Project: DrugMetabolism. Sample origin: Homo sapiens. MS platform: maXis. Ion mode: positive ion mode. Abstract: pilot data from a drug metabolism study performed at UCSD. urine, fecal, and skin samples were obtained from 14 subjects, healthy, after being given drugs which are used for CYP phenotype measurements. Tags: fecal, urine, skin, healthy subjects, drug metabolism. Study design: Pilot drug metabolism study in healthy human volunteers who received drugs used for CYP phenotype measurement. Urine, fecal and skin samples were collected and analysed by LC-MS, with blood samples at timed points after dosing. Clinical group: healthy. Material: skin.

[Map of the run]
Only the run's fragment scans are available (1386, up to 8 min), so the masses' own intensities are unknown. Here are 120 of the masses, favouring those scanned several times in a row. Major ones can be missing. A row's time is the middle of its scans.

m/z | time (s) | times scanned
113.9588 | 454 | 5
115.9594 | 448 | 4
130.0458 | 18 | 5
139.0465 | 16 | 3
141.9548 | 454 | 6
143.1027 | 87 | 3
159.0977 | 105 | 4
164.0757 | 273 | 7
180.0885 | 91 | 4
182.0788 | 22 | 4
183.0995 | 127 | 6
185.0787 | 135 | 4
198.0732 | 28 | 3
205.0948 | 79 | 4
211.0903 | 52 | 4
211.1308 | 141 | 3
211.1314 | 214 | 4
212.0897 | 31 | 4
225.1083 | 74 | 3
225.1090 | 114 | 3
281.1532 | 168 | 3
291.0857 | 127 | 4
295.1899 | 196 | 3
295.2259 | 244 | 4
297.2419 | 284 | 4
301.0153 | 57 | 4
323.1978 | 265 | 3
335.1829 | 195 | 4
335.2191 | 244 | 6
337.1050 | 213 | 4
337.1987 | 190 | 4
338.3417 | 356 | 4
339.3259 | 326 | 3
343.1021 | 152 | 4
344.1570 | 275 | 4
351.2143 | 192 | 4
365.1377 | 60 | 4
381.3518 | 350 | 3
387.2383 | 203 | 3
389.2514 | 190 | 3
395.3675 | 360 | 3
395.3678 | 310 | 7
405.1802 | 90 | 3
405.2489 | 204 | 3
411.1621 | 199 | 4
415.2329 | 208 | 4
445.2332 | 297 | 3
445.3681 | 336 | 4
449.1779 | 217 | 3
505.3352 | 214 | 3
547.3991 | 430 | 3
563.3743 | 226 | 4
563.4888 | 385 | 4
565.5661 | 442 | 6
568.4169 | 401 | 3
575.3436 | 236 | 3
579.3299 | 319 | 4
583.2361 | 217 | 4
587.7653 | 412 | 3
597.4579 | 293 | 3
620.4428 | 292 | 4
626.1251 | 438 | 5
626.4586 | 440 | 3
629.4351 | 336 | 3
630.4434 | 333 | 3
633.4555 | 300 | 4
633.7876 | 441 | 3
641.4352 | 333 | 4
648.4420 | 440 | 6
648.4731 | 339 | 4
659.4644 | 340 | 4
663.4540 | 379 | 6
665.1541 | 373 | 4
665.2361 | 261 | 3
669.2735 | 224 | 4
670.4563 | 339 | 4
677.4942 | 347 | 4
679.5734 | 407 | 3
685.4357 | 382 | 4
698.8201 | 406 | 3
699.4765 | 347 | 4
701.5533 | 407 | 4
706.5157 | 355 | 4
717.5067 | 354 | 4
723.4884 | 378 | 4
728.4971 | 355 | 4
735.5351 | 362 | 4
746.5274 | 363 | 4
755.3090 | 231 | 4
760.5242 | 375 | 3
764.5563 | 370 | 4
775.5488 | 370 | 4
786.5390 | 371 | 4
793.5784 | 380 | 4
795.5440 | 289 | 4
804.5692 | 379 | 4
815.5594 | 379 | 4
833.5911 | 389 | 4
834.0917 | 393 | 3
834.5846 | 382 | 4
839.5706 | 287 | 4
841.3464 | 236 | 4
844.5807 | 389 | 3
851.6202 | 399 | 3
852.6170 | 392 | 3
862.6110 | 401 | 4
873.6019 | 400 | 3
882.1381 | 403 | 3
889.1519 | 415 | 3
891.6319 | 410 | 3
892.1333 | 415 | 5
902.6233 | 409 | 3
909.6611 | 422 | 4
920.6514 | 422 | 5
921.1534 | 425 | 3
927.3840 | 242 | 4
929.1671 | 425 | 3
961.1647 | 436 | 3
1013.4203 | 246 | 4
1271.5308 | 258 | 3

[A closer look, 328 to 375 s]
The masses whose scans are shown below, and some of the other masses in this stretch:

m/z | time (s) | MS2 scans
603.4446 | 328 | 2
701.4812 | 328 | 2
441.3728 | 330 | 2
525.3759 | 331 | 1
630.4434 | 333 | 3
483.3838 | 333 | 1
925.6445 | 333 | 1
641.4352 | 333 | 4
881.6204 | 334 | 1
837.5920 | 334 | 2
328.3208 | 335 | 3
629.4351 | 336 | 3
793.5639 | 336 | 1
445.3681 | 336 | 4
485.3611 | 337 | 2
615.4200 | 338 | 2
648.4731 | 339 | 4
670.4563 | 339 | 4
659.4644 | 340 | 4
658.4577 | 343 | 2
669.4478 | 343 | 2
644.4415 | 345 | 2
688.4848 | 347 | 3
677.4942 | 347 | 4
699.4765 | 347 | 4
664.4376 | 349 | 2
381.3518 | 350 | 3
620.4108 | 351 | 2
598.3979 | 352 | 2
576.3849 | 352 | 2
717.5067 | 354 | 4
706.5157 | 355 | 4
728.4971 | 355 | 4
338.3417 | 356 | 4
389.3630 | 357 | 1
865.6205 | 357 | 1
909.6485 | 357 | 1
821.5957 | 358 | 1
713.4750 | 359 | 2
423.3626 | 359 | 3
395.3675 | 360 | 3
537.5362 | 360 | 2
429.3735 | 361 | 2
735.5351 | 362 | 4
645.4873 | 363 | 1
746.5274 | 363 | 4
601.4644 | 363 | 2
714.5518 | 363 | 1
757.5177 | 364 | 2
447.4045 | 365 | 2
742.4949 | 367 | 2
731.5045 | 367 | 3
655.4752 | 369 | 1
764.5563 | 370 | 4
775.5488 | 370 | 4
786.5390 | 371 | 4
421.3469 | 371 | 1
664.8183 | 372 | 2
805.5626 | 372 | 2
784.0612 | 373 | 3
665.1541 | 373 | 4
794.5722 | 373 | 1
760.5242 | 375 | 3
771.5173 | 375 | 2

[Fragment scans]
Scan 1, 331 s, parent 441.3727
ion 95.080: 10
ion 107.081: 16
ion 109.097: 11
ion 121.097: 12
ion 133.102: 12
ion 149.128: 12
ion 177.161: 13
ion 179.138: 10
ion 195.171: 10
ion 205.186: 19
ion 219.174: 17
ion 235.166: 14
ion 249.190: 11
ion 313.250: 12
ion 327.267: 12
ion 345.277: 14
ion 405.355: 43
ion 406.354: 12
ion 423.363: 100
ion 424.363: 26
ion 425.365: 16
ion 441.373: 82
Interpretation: Composition C30H49O2+; not identified further. A better scan would help confirm this. Confidence 0.97.
Peak formulas, by exact mass:
441.373: precursor
423.363: C30H47O+ (H2O lost)
345.277: C23H37O2+ (C7H12 lost)
327.267: C23H35O+ (C7H14O lost)
313.250: C22H33O+ (C8H16O lost)
235.166: C15H23O2+
219.174: C15H23O+
133.102: C10H13+
Candidates for C30H48O2 [M+H]+, with the chance of each:
Ganodermadiol, CC(=CCCC(C)C1CCC2(C)C3=CCC4C(C)(CCC(O)C4(C)C)C3=CCC12C)CO 0.17
something else 0.83

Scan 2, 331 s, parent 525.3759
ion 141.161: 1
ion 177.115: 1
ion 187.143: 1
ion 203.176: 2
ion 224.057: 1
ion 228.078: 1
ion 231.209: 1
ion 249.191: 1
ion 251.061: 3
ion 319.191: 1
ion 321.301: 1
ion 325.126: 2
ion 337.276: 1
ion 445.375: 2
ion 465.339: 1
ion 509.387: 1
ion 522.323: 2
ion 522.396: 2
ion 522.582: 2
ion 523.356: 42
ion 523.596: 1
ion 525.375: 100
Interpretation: Tentative composition C28H54NaO7+. A better scan would help confirm this.

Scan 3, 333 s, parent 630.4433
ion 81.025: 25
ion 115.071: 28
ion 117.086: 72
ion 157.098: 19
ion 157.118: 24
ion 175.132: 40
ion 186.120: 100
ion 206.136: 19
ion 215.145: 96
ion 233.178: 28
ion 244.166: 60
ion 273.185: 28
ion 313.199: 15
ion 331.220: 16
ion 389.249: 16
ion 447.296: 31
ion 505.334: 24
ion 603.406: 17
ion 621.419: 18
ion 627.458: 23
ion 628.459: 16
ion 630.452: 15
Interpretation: Tentative composition C36H60N3O6+. This spectrum alone may not be enough to confirm it.

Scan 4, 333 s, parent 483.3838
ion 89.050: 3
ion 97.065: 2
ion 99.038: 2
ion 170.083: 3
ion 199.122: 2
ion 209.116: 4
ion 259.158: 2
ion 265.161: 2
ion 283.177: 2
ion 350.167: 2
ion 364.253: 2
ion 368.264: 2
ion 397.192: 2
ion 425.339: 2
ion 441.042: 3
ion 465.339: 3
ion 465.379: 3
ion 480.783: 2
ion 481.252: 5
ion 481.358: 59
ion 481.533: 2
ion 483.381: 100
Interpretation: Tentative composition C30H52NaO3+. A better scan would help confirm this.

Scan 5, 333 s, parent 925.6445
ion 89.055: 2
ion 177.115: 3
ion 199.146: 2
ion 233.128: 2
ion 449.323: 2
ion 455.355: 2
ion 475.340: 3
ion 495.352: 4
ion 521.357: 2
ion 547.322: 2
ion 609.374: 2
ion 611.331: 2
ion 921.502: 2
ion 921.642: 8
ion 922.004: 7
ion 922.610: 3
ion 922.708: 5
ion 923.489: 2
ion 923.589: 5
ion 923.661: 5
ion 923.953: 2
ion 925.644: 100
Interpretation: Tentative composition C46H94NaO16+. This ion alone may not settle the call.

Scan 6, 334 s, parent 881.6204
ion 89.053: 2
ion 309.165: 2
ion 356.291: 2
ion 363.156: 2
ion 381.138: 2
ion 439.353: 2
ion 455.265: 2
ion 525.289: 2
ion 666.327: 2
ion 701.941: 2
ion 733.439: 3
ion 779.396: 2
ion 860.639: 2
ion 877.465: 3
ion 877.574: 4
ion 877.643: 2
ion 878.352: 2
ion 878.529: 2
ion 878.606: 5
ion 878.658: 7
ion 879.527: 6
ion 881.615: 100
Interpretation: Tentative composition C44H90NaO15+. This ion alone may not settle the call.

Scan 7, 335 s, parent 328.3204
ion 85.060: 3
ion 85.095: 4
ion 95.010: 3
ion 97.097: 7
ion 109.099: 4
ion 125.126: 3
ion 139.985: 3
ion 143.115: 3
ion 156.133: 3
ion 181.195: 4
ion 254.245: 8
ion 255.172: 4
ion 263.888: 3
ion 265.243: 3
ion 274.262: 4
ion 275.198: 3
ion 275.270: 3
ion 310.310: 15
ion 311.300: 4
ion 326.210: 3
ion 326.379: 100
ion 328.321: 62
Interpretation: Tentative composition C20H42NO2+.

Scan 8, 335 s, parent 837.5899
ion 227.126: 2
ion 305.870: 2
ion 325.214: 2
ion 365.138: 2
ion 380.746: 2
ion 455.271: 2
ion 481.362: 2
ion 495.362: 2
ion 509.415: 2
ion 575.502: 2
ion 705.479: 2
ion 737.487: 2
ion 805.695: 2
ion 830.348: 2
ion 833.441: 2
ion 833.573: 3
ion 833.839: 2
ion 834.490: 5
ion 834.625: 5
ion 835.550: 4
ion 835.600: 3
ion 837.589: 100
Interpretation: Tentative composition C42H86NaO14+. This ion alone may not settle the call.

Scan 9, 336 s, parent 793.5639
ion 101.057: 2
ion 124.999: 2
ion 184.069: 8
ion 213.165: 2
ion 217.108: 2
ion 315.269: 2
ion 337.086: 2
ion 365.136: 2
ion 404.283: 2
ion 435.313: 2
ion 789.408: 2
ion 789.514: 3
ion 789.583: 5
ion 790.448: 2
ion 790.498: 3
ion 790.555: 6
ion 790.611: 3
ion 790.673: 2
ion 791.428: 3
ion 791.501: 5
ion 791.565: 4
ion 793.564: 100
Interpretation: Tentative composition C44H83NaO8P+. This ion alone may not settle the call.

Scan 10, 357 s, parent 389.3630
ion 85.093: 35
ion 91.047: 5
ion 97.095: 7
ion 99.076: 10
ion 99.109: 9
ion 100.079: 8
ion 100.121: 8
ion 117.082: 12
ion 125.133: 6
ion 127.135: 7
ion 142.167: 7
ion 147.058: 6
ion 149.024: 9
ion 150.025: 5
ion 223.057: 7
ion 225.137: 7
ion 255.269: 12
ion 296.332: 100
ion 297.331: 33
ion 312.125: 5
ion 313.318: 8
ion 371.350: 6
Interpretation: Tentative composition C23H49O4+. A better scan would help confirm this.

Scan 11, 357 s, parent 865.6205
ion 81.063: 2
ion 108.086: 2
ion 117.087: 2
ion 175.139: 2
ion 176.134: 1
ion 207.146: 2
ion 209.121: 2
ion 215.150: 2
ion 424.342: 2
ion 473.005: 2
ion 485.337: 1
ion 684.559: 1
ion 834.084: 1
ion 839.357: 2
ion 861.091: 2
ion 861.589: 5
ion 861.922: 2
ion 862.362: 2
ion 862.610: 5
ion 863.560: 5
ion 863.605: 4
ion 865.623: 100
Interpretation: Tentative composition C44H90NaO14+. This ion alone may not settle the call.

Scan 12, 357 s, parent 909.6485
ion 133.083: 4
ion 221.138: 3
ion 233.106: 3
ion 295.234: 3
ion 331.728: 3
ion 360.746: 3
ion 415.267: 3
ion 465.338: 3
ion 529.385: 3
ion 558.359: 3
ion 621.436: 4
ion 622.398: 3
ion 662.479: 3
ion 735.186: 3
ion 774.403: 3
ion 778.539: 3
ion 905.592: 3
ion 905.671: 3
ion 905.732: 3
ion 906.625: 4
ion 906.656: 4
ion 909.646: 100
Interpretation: Tentative composition C46H94NaO15+. This ion alone may not settle the call.

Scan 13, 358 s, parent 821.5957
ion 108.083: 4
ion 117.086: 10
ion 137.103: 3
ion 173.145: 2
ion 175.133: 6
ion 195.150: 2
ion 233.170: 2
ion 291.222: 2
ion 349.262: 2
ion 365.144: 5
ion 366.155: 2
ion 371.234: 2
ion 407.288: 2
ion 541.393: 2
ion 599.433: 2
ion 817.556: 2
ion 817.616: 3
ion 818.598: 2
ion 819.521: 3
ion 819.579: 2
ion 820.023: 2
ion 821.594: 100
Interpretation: Tentative composition C42H86NaO13+. This ion alone may not settle the call.

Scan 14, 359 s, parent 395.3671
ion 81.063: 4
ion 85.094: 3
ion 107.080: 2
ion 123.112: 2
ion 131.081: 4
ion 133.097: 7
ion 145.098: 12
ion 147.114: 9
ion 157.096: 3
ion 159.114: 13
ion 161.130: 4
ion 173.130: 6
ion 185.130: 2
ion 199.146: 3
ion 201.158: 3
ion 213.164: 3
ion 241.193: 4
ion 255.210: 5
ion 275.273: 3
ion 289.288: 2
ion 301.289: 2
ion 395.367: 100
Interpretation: Composition C29H47+; not identified further. A better scan would help confirm this.

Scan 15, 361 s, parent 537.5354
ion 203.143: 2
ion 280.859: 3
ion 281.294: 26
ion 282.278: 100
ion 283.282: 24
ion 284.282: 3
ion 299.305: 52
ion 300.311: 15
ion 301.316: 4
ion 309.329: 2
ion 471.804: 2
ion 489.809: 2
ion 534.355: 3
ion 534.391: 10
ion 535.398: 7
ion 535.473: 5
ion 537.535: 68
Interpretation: Tentatively N-[2-(hexadecanoylamino)ethyl]hexadecanamide, CCCCCCCCCCCCCCCC(=O)NCCNC(=O)CCCCCCCCCCCCCCC or a related isomer (C34H68N2O2, [M+H]+). Confidence 0.65.
Peak formulas, by exact mass:
537.535: precursor
299.305: C18H39N2O+
282.278: C18H36NO+
281.294: C18H37N2+

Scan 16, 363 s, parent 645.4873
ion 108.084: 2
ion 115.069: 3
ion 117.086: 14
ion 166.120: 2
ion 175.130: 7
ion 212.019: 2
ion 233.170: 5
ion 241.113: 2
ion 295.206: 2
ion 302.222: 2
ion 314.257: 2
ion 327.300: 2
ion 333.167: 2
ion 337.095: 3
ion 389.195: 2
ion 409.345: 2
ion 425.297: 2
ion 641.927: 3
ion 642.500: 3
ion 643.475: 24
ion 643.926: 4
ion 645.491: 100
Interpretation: Tentative composition C34H70NaO9+. This ion alone may not settle the call.

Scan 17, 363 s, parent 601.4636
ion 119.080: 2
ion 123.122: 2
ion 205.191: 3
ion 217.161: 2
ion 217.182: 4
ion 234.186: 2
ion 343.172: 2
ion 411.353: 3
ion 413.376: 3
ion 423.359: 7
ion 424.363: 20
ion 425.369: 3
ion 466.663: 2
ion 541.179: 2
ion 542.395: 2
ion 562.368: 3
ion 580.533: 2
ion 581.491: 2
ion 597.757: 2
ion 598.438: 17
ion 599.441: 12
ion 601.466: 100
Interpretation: Composition C32H66NaO8+; not identified further. This ion alone may not settle the call.

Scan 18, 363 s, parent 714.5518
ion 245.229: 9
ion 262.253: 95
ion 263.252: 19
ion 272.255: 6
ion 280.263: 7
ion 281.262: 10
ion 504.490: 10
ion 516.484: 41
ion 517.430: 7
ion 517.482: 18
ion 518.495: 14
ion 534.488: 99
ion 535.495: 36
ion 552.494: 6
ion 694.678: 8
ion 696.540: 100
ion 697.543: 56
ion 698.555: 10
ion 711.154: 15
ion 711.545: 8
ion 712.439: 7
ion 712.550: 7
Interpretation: Tentatively the lipid HexCer 34:2;O3 (C40H75NO9, [M+H]+). Confidence 0.59.
Peak formulas, by exact mass:
696.540: C40H74NO8+ (H2O lost)
552.494: C34H66NO4+ (C6H10O5 lost)
534.488: C34H64NO3+ (C6H12O6 lost)
518.495: C34H64NO2+ (C6H12O7 lost)
517.482: C31H65O5+ (C9H11NO4 lost)
280.263: C18H34NO+
272.255: C16H34NO2+
262.253: C18H32N+

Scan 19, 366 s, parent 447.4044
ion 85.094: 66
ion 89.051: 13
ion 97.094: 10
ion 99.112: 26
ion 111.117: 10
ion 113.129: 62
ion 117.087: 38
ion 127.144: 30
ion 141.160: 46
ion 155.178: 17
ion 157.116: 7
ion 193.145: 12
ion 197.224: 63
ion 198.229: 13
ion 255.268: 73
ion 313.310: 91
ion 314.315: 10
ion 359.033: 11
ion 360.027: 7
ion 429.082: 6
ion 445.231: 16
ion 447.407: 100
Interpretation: Ion C26H55O5+, likely [M+H]+ of C26H54O5; structure open.

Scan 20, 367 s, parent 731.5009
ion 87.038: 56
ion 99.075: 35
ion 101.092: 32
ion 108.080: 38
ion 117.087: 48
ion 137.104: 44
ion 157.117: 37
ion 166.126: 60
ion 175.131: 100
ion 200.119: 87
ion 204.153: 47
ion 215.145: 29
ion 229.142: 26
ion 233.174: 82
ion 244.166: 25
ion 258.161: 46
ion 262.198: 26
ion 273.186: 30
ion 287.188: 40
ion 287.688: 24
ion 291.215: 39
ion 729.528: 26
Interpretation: Tentative composition C41H73NaO7P+. This ion alone may not settle the call.

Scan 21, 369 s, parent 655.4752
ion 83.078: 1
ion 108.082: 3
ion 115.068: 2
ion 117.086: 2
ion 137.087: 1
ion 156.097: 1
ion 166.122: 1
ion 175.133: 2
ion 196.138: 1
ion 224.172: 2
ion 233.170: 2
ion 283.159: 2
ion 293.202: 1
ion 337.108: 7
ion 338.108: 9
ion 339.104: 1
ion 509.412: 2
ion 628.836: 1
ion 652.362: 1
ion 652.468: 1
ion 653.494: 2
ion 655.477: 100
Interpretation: Mass differences fit C6H10O4 to 509.412. Small ions: 108.082 C7H10N+. No formula scored well. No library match.

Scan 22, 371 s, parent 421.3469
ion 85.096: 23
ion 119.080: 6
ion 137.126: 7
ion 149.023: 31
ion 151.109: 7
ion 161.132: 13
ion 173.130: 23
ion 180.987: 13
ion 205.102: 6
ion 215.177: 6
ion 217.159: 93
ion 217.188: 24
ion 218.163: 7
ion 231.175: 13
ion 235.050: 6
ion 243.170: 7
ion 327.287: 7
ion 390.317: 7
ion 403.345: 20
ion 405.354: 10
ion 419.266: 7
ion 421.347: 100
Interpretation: Tentative composition C30H45O+. A better scan would help confirm this.

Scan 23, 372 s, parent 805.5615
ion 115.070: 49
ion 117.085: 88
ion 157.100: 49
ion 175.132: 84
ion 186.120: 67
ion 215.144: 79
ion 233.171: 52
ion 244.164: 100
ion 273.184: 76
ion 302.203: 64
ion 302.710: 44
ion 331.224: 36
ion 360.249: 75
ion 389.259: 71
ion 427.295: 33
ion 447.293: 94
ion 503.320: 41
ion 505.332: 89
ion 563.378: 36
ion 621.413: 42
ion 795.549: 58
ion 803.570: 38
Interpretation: Tentative composition C46H79NO8P+. What was isolated is the M+1 isotope of that ion. Confidence 0.66.

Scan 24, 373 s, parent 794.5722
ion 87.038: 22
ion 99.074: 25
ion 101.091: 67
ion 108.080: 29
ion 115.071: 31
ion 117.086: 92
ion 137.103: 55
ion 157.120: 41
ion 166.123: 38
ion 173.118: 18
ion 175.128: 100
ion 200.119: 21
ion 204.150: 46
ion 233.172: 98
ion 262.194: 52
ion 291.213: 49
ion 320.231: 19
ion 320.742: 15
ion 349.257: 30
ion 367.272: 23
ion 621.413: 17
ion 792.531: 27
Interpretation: Tentative composition C43H82NNaO8P+. This ion alone may not settle the call.

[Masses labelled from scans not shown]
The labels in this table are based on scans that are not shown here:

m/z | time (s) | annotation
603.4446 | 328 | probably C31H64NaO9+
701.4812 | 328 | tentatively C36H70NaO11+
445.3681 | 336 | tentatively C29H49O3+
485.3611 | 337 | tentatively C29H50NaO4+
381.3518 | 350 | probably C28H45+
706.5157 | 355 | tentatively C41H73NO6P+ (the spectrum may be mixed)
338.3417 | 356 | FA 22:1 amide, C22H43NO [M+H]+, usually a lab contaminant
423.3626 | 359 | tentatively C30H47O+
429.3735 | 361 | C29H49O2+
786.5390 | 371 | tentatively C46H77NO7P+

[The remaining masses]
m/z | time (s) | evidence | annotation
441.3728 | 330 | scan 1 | probably C30H49O2+
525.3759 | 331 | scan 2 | tentatively C28H54NaO7+
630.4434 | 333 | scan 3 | tentatively C36H60N3O6+
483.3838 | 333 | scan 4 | tentatively C30H52NaO3+
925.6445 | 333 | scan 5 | tentatively C46H94NaO16+
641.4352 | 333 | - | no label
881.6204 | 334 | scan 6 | tentatively C44H90NaO15+
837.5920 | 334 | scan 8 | tentatively C42H86NaO14+
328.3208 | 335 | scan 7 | tentatively C20H42NO2+
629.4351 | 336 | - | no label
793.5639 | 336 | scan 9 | tentatively C44H83NaO8P+
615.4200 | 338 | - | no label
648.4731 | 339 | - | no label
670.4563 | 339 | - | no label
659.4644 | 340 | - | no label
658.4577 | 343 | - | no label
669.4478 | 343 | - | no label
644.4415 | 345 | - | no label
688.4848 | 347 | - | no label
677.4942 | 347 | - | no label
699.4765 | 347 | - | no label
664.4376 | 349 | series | probably a PEG-type polymer or detergent, one of a series 44.026 Da apart in neutral mass
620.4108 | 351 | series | probably a PEG-type polymer or detergent, one of a series 44.026 Da apart in neutral mass
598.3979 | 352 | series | probably a PEG-type polymer or detergent, one of a series 44.026 Da apart in neutral mass
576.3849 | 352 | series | probably a PEG-type polymer or detergent, one of a series 44.026 Da apart in neutral mass
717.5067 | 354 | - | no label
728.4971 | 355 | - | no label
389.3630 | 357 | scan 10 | tentatively C23H49O4+
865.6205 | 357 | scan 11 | tentatively C44H90NaO14+
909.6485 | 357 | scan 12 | tentatively C46H94NaO15+
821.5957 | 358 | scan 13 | tentatively C42H86NaO13+
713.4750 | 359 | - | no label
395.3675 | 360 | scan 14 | probably C29H47+
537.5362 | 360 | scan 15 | tentatively N-[2-(hexadecanoylamino)ethyl]hexadecanamide or an isomer, C34H68N2O2 [M+H]+, usually a lab contaminant
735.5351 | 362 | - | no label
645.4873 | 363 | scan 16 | tentatively C34H70NaO9+
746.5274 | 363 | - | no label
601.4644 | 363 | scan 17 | probably C32H66NaO8+
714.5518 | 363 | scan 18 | tentatively HexCer 34:2;O3, C40H75NO9 [M+H]+
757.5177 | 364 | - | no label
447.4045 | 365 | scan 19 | probably C26H54O5 [M+H]+
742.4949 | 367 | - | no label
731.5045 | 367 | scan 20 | tentatively C41H73NaO7P+
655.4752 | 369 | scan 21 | no label
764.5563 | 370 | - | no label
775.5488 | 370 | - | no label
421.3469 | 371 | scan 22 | tentatively C30H45O+
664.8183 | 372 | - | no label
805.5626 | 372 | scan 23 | perhaps an isotope peak of C46H79NO8P+
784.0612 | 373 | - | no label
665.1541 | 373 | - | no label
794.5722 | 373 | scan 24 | tentatively C43H82NNaO8P+
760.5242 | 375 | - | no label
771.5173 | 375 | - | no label